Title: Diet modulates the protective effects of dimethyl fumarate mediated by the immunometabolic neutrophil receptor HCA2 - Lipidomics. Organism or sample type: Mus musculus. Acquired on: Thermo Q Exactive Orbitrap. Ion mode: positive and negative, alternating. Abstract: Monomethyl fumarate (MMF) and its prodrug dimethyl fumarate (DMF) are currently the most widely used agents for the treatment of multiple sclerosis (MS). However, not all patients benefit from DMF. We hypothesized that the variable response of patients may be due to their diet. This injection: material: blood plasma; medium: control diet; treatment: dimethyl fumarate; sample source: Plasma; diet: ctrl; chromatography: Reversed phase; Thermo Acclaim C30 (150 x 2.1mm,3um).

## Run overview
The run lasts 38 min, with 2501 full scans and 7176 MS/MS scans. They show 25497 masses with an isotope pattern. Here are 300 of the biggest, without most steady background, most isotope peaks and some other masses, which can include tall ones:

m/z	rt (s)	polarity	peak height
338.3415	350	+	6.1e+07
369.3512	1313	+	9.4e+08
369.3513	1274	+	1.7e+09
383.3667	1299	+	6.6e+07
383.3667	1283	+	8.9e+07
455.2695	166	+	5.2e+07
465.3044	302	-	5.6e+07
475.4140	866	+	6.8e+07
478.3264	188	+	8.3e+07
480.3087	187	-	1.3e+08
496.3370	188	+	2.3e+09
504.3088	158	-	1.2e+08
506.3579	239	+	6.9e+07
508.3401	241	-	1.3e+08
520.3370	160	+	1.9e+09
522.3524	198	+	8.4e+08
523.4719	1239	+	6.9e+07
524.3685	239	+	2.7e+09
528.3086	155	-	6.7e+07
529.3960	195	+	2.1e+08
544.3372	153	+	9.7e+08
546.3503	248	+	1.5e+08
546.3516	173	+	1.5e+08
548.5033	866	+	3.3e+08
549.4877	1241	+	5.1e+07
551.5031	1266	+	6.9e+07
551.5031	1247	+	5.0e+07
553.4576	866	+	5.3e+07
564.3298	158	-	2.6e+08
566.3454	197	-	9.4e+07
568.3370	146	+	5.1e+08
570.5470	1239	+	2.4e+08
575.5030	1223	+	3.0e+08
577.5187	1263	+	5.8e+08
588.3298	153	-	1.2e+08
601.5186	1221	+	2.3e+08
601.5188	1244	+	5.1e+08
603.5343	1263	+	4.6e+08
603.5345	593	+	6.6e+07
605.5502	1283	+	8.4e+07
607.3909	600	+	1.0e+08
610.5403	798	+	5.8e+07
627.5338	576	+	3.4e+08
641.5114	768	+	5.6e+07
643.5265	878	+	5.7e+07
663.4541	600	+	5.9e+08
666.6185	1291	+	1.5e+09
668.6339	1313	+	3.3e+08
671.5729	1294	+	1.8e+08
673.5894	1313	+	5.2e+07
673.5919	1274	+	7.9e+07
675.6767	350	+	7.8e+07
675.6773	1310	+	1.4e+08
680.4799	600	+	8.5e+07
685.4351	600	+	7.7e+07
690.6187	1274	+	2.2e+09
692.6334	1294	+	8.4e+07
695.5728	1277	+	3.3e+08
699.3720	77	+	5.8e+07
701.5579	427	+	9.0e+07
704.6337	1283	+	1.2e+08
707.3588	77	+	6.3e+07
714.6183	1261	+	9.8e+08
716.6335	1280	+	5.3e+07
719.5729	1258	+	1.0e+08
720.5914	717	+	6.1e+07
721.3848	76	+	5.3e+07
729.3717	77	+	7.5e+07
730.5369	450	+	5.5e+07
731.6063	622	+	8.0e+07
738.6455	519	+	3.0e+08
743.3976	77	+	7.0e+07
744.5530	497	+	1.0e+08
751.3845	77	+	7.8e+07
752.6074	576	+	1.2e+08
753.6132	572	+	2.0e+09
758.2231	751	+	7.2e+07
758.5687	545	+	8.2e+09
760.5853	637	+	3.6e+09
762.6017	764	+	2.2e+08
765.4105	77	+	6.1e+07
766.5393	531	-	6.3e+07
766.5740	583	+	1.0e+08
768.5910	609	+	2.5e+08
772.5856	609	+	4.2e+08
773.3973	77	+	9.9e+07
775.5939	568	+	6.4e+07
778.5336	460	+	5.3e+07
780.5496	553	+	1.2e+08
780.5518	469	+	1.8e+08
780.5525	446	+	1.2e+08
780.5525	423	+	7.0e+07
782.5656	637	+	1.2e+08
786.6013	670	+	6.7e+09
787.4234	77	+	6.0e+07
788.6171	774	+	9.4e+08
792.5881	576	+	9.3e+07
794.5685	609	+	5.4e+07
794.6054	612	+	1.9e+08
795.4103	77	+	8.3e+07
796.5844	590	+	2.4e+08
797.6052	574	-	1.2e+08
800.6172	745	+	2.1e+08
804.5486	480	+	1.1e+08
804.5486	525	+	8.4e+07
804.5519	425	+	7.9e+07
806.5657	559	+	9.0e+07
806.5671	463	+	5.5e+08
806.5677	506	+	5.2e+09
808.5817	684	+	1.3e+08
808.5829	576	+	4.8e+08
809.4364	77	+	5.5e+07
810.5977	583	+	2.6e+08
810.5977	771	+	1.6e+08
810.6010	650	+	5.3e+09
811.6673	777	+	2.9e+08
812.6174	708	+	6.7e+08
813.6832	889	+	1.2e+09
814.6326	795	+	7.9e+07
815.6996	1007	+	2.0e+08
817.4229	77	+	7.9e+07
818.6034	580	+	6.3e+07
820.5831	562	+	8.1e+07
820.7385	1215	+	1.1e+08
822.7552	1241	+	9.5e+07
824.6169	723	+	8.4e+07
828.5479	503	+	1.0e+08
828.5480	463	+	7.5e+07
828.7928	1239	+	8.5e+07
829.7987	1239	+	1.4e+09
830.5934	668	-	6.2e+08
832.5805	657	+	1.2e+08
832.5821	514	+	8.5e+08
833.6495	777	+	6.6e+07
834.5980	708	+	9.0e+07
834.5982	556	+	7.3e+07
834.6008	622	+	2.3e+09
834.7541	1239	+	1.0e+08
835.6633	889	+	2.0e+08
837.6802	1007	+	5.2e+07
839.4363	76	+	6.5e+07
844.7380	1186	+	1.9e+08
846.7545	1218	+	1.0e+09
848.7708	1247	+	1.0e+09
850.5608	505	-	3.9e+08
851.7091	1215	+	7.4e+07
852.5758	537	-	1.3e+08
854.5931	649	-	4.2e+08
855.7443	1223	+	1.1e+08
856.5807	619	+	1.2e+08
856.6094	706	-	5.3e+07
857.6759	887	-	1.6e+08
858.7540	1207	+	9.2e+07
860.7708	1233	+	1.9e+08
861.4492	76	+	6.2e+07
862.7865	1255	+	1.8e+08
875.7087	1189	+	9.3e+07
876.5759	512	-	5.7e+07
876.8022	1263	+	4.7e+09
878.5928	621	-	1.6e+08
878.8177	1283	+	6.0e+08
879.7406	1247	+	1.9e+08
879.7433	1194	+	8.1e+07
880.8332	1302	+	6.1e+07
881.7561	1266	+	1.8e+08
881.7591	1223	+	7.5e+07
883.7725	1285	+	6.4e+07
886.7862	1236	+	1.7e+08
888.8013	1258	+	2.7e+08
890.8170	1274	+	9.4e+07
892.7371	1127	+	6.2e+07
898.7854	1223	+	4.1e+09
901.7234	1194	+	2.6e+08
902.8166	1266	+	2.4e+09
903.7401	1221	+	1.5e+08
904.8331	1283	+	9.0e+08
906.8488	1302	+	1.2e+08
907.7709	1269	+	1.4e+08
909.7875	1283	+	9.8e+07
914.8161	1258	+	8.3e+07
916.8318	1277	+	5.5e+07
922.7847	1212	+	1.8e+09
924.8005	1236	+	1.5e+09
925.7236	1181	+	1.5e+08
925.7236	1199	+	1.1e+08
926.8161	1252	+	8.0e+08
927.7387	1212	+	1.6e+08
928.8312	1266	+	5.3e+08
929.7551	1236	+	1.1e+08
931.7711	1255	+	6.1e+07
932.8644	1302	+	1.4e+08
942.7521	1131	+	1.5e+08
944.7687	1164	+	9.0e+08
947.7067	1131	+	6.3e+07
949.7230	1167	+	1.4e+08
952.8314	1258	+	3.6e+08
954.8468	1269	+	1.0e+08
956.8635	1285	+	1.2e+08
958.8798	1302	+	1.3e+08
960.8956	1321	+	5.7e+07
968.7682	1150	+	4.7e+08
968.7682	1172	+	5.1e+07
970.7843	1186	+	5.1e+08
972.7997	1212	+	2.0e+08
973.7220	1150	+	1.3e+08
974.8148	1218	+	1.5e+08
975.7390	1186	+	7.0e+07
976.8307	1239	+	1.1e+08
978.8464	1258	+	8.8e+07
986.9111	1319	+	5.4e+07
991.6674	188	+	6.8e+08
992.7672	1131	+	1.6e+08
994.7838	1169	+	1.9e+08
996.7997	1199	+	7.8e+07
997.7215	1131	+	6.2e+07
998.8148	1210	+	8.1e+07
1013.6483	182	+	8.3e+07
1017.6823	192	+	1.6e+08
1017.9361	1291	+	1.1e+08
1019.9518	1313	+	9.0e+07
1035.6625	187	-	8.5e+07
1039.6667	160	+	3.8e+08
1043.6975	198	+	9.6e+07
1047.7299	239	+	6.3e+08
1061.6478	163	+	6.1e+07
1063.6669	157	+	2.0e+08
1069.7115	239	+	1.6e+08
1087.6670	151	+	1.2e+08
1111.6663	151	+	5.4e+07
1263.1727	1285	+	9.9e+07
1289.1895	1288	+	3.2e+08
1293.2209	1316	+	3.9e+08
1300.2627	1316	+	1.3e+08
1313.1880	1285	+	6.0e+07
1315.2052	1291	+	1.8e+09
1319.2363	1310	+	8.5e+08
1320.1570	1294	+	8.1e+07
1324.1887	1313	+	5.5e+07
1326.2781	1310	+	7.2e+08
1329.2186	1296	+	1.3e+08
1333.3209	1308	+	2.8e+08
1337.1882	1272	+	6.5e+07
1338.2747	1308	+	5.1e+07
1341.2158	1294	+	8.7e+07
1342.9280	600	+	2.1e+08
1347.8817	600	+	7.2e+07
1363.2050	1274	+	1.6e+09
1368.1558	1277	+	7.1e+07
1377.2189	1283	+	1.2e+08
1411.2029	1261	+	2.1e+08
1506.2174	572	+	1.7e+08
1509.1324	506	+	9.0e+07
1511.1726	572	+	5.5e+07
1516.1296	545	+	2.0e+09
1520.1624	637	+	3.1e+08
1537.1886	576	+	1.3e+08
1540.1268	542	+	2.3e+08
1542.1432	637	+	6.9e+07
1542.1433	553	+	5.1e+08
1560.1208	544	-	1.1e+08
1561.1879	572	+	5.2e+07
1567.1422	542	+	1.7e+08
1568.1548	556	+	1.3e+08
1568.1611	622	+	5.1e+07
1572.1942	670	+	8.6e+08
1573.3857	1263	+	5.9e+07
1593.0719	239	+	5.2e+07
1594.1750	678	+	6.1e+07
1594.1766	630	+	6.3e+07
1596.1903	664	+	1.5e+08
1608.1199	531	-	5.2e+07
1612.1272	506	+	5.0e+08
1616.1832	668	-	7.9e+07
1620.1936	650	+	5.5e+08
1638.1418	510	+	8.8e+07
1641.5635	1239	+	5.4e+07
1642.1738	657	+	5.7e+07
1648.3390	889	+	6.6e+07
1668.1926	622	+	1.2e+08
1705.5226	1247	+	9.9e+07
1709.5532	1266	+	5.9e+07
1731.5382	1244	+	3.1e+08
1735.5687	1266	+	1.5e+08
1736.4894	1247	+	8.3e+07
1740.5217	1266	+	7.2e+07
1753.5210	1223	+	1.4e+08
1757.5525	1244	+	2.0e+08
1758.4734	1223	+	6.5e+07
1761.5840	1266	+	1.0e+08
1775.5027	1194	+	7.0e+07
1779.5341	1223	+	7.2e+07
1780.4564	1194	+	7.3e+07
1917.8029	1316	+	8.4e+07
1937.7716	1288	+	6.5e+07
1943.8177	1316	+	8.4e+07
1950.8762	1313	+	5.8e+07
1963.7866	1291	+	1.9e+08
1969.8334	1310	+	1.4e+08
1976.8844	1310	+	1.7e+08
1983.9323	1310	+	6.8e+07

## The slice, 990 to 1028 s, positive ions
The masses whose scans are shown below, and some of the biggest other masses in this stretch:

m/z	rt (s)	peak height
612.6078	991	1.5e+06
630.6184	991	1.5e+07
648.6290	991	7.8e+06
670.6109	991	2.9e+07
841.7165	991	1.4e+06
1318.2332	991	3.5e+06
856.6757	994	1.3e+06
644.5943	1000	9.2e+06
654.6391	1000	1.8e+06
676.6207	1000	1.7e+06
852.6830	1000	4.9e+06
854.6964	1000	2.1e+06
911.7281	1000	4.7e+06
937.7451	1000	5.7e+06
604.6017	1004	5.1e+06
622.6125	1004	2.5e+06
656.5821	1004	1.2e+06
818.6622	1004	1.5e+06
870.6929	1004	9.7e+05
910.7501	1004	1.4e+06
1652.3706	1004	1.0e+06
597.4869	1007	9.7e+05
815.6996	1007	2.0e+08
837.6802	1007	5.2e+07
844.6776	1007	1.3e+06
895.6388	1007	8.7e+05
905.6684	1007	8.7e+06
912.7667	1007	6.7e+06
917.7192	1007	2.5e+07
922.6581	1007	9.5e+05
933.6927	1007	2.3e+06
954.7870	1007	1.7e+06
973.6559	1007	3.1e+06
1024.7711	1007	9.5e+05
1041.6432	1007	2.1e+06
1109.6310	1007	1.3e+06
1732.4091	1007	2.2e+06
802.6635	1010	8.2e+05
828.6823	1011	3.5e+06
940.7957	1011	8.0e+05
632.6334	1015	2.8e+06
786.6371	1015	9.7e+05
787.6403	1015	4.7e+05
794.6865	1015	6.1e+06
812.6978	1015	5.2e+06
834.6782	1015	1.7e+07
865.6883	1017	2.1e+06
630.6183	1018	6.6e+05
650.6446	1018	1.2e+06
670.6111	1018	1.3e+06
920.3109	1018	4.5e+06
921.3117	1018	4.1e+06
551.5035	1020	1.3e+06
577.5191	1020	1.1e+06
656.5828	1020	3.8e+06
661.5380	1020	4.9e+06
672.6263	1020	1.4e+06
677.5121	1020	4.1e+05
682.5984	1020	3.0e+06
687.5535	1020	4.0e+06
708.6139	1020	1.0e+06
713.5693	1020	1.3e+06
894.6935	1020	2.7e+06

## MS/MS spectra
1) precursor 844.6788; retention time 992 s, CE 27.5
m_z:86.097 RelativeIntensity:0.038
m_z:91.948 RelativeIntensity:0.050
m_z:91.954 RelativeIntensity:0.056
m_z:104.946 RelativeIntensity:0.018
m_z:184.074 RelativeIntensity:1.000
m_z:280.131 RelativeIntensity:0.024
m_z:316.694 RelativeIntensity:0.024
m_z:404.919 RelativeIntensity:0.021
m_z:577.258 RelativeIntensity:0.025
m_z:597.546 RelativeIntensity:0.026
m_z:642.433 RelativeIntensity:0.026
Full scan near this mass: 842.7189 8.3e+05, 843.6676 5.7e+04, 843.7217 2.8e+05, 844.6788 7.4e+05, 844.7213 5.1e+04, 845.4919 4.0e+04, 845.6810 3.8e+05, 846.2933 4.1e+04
Fragments are those of a phosphatidylcholine. Mass fits PC 40:1, C48H94NO8P, as [M+H]+.

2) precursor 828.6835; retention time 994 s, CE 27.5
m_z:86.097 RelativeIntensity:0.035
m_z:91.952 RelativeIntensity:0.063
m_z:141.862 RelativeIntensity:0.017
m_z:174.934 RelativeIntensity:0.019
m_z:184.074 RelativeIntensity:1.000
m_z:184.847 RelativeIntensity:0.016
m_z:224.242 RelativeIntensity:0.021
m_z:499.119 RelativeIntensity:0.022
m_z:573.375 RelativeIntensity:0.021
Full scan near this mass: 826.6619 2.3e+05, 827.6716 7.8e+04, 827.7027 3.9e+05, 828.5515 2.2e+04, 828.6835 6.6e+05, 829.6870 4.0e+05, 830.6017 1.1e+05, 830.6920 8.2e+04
Lipid: PC O-40:2 (C48H94NO7P, [M+H]+). Only the total of carbons and double bonds is known.

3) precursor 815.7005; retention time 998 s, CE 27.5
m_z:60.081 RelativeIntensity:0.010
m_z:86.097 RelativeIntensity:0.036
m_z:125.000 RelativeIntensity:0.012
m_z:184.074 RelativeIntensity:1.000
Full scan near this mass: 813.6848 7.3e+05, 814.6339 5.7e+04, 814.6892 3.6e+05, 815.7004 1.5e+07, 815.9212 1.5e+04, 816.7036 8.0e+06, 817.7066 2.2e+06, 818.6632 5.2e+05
Lipid SM 42:1;O2 (C47H95N2O6P, [M+H]+); chains and positions are not fixed.

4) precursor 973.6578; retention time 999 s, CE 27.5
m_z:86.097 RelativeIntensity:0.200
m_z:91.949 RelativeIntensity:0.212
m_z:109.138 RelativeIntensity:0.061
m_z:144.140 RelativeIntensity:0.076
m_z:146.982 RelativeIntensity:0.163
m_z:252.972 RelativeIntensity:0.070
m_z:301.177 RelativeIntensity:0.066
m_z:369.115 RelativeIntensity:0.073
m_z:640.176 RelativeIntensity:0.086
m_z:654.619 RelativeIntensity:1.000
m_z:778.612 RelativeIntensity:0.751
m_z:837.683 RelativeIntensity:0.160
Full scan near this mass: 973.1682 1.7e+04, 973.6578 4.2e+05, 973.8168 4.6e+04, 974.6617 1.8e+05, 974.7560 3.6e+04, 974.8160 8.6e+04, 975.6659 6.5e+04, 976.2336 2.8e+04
Fragments with one fitting formula: 144.140 C8H18NO+, 86.097 C5H12N+.

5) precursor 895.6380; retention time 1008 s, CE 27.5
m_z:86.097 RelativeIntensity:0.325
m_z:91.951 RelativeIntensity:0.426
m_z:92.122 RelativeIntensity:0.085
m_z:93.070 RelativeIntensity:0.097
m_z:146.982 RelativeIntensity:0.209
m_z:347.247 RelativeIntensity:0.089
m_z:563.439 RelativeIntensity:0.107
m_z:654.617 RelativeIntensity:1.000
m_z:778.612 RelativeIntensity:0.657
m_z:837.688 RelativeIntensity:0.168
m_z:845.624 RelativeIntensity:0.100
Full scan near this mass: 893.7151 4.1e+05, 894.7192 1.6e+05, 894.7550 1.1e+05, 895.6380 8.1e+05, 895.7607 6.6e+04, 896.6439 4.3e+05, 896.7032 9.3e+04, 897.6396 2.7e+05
Fragments with one fitting formula: 93.070 C7H9+, 86.097 C5H12N+.

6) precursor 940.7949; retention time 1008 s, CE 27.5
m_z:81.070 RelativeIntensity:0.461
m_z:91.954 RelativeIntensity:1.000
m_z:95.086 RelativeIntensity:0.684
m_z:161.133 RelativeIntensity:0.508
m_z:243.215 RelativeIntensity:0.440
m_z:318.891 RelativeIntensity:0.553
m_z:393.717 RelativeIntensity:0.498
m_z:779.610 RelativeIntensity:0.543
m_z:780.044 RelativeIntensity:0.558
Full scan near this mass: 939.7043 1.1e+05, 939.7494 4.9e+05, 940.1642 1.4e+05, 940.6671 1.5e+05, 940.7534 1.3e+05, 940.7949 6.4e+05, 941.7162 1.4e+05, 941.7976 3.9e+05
Best ion formula, uncertain: C59H106NO7+. Much of the strong signal is not assigned to this ion.

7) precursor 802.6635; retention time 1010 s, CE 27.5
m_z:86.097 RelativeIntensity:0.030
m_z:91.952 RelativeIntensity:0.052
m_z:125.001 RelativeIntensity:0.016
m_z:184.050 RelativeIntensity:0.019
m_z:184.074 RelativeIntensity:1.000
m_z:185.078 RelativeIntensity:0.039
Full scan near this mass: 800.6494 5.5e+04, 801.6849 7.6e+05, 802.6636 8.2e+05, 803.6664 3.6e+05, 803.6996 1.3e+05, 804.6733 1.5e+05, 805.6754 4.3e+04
Level 3: PC O-38:1 | C46H92NO7P | [M+H]+. Sum composition; the individual chains are not resolved.

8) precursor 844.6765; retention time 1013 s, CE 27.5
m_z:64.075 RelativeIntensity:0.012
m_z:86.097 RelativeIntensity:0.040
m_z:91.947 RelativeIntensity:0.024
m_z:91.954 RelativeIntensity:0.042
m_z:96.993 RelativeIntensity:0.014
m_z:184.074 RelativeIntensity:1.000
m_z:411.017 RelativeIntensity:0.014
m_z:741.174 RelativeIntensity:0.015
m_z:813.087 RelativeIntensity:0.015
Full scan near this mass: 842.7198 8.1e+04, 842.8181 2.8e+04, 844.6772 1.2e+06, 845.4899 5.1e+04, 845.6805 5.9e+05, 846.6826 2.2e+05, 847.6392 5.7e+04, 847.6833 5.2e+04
Level 3: PC 40:1 | C48H94NO8P | [M+H]+. Only the total of carbons and double bonds is known.

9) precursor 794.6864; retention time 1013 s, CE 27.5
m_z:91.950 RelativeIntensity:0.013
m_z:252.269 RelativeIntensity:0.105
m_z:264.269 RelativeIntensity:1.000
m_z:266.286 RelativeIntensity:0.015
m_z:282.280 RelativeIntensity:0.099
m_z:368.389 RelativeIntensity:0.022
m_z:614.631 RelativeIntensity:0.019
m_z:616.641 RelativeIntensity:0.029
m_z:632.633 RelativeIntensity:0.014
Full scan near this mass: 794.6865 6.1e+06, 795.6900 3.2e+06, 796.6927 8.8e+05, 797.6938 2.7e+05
C48H92NO7+; most likely C48H93NO8 as [M+H-H2O]+. No structure assigned. Class: Sphingolipids.

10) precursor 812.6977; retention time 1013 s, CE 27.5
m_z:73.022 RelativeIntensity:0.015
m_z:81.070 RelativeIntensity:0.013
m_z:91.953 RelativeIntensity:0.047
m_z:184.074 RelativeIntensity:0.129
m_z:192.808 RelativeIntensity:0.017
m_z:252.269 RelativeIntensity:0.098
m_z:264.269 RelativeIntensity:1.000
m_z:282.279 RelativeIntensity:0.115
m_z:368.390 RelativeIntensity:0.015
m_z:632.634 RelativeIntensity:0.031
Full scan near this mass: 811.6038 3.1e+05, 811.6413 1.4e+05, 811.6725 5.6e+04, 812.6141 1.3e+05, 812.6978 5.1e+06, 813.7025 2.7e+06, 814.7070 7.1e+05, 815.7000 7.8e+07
Fragments: 282.279 C18H36NO+, 264.269 C18H34N+, 252.269 C17H34N+. hexosylceramide; HexCer 18:1;O2/24:0; C48H93NO8; [M+H]+. Double-bond positions are not determined.

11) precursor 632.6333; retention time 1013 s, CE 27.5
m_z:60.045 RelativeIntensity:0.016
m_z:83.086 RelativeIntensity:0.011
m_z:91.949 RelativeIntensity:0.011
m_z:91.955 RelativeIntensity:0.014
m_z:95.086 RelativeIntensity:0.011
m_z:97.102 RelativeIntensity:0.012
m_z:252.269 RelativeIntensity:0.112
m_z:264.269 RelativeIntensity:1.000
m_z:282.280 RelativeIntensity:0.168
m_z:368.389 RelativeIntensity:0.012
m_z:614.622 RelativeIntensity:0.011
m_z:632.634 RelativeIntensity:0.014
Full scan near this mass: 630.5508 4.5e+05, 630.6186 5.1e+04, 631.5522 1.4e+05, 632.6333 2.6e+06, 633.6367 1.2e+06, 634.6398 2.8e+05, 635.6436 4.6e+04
Lipid: Cer 18:1;O2/24:0 (C42H83NO3, [M+H-H2O]+).

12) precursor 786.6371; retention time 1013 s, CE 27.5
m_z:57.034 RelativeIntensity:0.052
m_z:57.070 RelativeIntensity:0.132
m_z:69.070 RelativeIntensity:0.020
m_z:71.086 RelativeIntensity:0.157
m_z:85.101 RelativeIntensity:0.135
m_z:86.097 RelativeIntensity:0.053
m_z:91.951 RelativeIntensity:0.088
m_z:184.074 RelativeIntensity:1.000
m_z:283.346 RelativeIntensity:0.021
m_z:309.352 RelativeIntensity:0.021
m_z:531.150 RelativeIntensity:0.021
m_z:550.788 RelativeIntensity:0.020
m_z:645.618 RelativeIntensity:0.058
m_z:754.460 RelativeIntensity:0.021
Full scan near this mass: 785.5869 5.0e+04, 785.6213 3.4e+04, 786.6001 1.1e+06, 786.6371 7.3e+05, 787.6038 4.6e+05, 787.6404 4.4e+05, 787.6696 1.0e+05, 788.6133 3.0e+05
Composition C45H89NO7P+; not identified further. Class: Glycerophospholipids.

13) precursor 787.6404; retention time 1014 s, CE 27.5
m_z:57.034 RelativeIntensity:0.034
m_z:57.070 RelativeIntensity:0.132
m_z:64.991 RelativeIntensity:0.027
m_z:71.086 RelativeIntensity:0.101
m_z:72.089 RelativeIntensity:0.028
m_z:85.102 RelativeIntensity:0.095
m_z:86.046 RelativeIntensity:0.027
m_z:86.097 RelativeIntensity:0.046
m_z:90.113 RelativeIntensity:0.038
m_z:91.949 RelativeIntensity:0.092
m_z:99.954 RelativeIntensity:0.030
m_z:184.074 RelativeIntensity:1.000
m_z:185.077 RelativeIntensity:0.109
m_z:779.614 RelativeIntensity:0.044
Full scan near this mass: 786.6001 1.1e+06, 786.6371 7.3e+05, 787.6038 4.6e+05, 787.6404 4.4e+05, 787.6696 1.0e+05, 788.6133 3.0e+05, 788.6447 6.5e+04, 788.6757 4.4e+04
Lipid PE O-40:2 (C45H88NO7P, [M+H]+); chains and positions are not fixed. The selected precursor is its M+1 isotope peak. The spectrum may be mixed.

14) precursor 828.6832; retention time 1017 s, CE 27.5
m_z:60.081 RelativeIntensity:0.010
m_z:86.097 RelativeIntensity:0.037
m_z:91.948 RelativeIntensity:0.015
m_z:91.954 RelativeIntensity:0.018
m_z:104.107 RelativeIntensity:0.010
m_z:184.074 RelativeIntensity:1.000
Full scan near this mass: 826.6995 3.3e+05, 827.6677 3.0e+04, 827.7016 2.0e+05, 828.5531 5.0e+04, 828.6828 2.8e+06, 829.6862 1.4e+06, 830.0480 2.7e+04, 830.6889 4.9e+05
[M+H]+ of PC O-40:2, C48H94NO7P (rule-based lipid annotation).

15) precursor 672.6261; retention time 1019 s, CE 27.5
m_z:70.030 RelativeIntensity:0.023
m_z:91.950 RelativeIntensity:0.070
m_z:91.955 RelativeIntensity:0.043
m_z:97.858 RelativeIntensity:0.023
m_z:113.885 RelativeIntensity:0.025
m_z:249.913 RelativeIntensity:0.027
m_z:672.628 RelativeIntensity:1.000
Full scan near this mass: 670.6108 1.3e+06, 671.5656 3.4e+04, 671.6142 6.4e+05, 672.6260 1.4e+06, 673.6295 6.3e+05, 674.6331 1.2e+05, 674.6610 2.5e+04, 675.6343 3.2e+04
Composition C42H83NNaO3+; not identified further. Another ion of the same compound would help confirm this.

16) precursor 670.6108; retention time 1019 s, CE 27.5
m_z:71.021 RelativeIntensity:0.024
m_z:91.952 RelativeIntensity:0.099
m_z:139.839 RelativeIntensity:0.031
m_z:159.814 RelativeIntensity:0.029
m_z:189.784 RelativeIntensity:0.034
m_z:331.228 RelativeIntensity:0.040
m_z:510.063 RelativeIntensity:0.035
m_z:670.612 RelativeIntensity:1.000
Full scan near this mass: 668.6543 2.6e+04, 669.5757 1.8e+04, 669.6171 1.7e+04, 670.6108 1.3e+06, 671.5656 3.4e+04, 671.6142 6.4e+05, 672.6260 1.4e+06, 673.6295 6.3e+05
Likely inorganic or metal-containing ion.

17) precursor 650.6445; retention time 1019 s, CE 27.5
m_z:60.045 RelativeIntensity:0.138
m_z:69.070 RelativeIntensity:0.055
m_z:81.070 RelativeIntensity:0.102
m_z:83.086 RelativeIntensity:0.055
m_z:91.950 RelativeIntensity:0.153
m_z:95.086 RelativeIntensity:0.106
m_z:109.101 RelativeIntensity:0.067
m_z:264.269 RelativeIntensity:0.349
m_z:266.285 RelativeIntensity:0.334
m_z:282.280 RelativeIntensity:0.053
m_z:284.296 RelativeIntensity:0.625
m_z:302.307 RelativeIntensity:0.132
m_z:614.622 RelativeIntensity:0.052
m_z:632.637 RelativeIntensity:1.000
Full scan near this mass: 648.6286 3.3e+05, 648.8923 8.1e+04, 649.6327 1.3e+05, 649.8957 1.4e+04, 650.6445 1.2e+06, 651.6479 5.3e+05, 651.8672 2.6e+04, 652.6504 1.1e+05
Assigned product ions: 632.637 C42H82NO2+, 284.296 C18H38NO+. The fragments point to ceramide: Cer 18:1;O2/24:0, C42H83NO3, [M+H]+.

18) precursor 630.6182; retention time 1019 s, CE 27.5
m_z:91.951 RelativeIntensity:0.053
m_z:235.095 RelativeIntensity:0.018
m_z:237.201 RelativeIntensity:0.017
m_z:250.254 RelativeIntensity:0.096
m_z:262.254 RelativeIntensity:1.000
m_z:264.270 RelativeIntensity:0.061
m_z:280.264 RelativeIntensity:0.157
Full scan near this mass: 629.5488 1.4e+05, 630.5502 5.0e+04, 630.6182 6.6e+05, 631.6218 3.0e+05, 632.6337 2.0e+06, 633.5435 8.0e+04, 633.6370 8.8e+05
A weak lead: Cer 42:2;O2, C42H81NO3, [M+H-H2O]+.

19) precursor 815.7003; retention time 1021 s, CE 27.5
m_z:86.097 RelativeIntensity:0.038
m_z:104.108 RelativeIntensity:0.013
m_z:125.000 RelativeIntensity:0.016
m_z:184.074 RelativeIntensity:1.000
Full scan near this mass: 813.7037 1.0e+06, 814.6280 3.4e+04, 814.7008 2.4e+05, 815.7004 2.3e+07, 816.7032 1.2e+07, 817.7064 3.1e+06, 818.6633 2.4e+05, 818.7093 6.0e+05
Lipid SM 42:1;O2 (C47H95N2O6P, [M+H]+); chains and positions are not fixed.

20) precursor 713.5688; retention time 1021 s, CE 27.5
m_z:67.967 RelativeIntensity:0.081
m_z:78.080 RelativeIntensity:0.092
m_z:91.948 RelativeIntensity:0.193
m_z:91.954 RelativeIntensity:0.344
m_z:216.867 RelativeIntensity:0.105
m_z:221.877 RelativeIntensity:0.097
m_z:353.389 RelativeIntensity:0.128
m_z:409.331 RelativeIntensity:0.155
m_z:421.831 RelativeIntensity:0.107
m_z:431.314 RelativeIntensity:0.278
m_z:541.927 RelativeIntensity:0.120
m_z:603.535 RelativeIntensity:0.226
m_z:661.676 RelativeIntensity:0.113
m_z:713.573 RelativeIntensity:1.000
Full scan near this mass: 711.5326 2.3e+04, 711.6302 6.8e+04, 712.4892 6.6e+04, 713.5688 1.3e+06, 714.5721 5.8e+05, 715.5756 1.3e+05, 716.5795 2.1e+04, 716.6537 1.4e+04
Composition C43H78NaO6+; not identified further. Another ion of the same compound would help confirm this.

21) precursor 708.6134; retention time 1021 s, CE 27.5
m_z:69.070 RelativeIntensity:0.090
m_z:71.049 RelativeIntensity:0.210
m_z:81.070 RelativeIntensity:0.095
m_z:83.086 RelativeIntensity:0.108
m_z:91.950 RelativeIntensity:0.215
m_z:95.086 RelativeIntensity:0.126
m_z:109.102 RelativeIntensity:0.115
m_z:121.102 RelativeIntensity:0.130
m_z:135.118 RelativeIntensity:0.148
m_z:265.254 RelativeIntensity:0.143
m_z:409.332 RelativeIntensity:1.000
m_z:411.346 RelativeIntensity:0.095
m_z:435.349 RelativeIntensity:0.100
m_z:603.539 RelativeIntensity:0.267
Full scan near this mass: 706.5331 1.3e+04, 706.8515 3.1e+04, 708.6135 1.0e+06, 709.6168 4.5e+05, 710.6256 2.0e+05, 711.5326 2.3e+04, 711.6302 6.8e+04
C43H82NO6+; most likely C43H78O6 as [M+NH4]+. No structure assigned. Class: Glycerolipids.

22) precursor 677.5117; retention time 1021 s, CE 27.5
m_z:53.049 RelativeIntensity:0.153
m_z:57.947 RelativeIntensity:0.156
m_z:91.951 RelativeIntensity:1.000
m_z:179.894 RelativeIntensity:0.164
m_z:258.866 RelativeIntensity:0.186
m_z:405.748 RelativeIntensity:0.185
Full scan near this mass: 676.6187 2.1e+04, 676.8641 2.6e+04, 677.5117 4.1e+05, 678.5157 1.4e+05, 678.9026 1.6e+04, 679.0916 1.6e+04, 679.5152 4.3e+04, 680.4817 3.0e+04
Composition C39H74KO6+; not identified further. Another ion of the same compound would help confirm this. Much of the strong signal is not assigned to this ion.

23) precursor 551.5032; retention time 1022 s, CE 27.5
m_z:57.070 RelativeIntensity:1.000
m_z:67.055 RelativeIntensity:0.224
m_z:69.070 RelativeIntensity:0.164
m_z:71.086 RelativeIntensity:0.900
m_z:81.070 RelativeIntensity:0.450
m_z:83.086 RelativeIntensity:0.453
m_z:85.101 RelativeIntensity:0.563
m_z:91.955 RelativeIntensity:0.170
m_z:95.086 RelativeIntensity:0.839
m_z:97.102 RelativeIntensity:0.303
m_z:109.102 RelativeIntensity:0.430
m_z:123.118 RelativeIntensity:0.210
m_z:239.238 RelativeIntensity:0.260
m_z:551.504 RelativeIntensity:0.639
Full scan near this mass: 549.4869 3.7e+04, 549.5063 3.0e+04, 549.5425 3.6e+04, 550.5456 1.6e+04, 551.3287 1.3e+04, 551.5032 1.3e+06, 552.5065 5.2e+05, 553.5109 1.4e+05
Best ion formula, uncertain: C35H67O4+.

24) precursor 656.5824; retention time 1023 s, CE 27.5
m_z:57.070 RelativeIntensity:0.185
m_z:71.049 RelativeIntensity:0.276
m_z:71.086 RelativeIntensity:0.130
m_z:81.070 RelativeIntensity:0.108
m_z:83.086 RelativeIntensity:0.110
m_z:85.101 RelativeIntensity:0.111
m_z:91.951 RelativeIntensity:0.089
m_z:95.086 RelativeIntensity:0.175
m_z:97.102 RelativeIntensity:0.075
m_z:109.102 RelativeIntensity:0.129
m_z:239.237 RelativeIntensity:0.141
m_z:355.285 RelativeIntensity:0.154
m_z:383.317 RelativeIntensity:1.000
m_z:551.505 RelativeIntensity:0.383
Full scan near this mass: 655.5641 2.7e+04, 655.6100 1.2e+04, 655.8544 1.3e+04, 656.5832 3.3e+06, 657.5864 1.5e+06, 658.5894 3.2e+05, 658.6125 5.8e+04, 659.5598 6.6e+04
Appears at about the same time as scan 22, and together they fit one molecule, C39H74O6, as [M+K]+ there and [M+NH4]+ here. That would make the ion C39H78NO6+.

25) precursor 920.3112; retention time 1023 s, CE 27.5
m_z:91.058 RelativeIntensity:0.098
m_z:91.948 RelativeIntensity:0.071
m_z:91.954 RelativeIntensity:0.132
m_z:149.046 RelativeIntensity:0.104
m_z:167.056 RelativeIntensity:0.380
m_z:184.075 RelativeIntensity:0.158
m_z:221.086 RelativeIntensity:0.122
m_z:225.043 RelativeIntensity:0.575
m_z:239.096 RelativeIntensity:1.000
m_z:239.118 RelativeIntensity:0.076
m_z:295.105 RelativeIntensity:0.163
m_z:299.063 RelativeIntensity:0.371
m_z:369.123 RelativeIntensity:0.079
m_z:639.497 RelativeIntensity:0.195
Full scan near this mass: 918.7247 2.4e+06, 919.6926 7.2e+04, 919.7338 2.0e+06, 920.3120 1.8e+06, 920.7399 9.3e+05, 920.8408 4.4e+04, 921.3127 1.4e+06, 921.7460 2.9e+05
Likely siloxane background ion.

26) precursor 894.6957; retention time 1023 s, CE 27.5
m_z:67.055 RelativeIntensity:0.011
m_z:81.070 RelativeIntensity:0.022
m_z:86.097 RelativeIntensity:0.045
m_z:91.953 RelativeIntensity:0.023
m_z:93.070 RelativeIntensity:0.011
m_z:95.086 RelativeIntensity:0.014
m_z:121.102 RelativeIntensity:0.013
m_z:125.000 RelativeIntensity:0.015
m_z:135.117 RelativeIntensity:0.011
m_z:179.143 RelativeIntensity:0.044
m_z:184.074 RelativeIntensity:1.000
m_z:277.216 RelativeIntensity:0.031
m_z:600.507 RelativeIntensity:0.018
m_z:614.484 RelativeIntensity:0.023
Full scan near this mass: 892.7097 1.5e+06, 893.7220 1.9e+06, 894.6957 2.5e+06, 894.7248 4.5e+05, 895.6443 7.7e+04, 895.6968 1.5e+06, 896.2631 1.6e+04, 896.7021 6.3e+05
Lipid: PC 44:4 (C52H96NO8P, [M+H]+). Sum composition; the individual chains are not resolved.

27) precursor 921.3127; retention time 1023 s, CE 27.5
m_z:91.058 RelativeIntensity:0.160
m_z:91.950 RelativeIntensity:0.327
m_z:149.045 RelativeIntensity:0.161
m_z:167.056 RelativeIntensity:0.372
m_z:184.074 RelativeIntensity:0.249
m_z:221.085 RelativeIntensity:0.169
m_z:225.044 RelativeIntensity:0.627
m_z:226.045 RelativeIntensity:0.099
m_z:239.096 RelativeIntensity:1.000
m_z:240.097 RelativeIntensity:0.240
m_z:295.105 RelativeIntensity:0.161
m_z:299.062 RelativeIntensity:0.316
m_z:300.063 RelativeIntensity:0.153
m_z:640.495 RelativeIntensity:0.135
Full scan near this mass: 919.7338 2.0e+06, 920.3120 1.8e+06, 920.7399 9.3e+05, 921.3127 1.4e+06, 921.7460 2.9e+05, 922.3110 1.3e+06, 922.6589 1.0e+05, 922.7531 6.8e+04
Likely siloxane background ion.

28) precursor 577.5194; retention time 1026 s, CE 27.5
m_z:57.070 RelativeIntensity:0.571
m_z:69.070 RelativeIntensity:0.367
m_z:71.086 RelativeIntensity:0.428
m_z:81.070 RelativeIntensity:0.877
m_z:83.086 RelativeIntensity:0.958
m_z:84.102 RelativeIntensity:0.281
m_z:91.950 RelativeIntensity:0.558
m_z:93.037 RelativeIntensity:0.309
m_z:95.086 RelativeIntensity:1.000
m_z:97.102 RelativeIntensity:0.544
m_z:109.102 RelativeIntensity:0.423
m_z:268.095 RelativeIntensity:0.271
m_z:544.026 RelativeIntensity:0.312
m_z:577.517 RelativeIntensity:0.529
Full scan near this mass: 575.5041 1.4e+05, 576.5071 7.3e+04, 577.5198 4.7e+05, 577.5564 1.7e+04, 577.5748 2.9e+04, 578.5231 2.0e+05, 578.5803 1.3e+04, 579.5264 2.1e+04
Composition C37H69O4+; not identified further.

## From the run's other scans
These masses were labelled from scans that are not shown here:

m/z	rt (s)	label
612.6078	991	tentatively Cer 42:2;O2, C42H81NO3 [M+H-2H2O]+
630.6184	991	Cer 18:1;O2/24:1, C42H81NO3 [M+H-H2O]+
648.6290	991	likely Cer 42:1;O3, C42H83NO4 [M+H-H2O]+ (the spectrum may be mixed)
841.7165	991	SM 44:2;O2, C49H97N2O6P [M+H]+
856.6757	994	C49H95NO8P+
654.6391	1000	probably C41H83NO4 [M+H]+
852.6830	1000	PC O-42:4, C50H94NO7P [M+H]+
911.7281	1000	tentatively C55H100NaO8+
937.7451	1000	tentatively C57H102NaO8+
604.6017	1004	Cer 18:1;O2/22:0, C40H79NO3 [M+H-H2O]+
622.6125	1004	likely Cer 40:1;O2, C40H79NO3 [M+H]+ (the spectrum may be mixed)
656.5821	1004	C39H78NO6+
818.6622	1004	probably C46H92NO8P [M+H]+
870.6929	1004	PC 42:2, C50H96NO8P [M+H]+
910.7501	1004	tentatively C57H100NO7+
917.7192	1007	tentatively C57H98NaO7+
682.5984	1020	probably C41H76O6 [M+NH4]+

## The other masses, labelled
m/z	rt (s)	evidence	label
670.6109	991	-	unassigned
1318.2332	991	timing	probably [2M+Na]+ of the molecule that gives 630.6184 (Cer 18:1;O2/24:1)
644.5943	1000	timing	probably [M+Na]+ of the molecule that gives 622.6125 (likely Cer 40:1;O2)
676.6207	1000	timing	probably [M+Na]+ of the molecule that gives 654.6391 (C41H83NO4)
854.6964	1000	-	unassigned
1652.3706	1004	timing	probably [2M+Na]+ of the molecule that gives 815.6996 (SM 42:1;O2)
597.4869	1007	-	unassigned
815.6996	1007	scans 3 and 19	SM 42:1;O2, C47H95N2O6P [M+H]+
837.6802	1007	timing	probably [M+Na]+ of the molecule that gives 815.6996 (SM 42:1;O2)
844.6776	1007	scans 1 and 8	PC 40:1, C48H94NO8P [M+H]+
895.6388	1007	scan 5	unassigned
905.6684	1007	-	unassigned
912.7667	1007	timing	probably [M+NH4]+ of the molecule that gives 917.7192 (tentatively C57H98O7)
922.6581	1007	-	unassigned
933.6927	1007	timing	probably [M+K]+ of the molecule that gives 917.7192 (tentatively C57H98O7)
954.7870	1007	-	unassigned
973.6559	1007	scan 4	unassigned
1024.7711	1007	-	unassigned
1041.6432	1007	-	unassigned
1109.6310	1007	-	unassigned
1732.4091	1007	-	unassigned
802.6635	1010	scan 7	PC O-38:1, C46H92NO7P [M+H]+
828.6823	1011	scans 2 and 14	PC O-40:2, C48H94NO7P [M+H]+
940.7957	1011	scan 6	tentatively C59H106NO7+ (the spectrum may be mixed)
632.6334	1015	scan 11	Cer 18:1;O2/24:0, C42H83NO3 [M+H-H2O]+
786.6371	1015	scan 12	C45H89NO7P+
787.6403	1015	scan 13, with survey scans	probably an isotope peak of 786.6371
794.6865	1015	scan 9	probably C48H93NO8 [M+H-H2O]+
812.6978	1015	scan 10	HexCer 18:1;O2/24:0, C48H93NO8 [M+H]+
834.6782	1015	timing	probably [M+Na]+ of the molecule that gives 812.6978 (HexCer 18:1;O2/24:0)
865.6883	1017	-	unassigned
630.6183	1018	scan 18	tentatively Cer 42:2;O2, C42H81NO3 [M+H-H2O]+
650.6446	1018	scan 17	Cer 18:1;O2/24:0, C42H83NO3 [M+H]+
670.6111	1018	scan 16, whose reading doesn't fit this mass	unassigned
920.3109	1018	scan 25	probably a siloxane background ion
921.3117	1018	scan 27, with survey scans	probably an isotope peak of 920.3109
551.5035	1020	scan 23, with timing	C35H67O4+, probably an in-source fragment of the molecule that gives 656.5828 (C39H74O6)
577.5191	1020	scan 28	C37H69O4+
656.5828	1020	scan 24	probably C39H74O6 [M+NH4]+
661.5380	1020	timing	probably [M+Na]+ of the molecule that gives 656.5828 (C39H74O6)
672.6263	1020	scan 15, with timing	probably [M+Na]+ of the molecule that gives 650.6446 (Cer 18:1;O2/24:0)
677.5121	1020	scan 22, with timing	probably [M+K]+ of the molecule that gives 656.5828 (C39H74O6)
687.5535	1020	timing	probably [M+Na]+ of the molecule that gives 682.5984 (C41H76O6)
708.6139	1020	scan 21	probably C43H78O6 [M+NH4]+
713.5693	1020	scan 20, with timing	probably [M+Na]+ of the molecule that gives 708.6139 (C43H78O6)
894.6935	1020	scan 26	PC 44:4, C52H96NO8P [M+H]+

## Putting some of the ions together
- At 991 s, 2 masses probably come from one molecule, Cer 18:1;O2/24:1 (C42H81NO3): 630.6184 [M+H-H2O]+ and 1318.2332 [2M+Na]+.
- At 1000 s, 2 masses probably come from one molecule, C41H83NO4: 654.6391 [M+H]+ and 676.6207 [M+Na]+.
- At 1004 s, 2 masses probably come from one molecule, likely Cer 40:1;O2 (C40H79NO3): 622.6125 [M+H]+ and 644.5943 [M+Na]+.
- At 1007 s, 3 masses probably come from one molecule, SM 42:1;O2 (C47H95N2O6P): 815.6996 [M+H]+, 837.6802 [M+Na]+ and 1652.3706 [2M+Na]+.
- At 1007 s, 3 masses probably come from one molecule, C57H98O7: 917.7192 [M+Na]+, 912.7667 [M+NH4]+ and 933.6927 [M+K]+.
- At 1015 s, 2 masses probably come from one molecule, HexCer 18:1;O2/24:0 (C48H93NO8): 812.6978 [M+H]+ and 834.6782 [M+Na]+.
- At 1018 s, 2 masses probably come from one molecule, Cer 18:1;O2/24:0 (C42H83NO3): 650.6446 [M+H]+ and 672.6263 [M+Na]+.
- At 1020 s, 4 masses probably come from one molecule, C39H74O6: 656.5828 [M+NH4]+, 661.5380 [M+Na]+, 677.5121 [M+K]+ and 551.5035 fragment.
- At 1020 s, 2 masses probably come from one molecule, C43H78O6: 708.6139 [M+NH4]+ and 713.5693 [M+Na]+.
- At 1020 s, 2 masses probably come from one molecule, C41H76O6: 682.5984 [M+NH4]+ and 687.5535 [M+Na]+.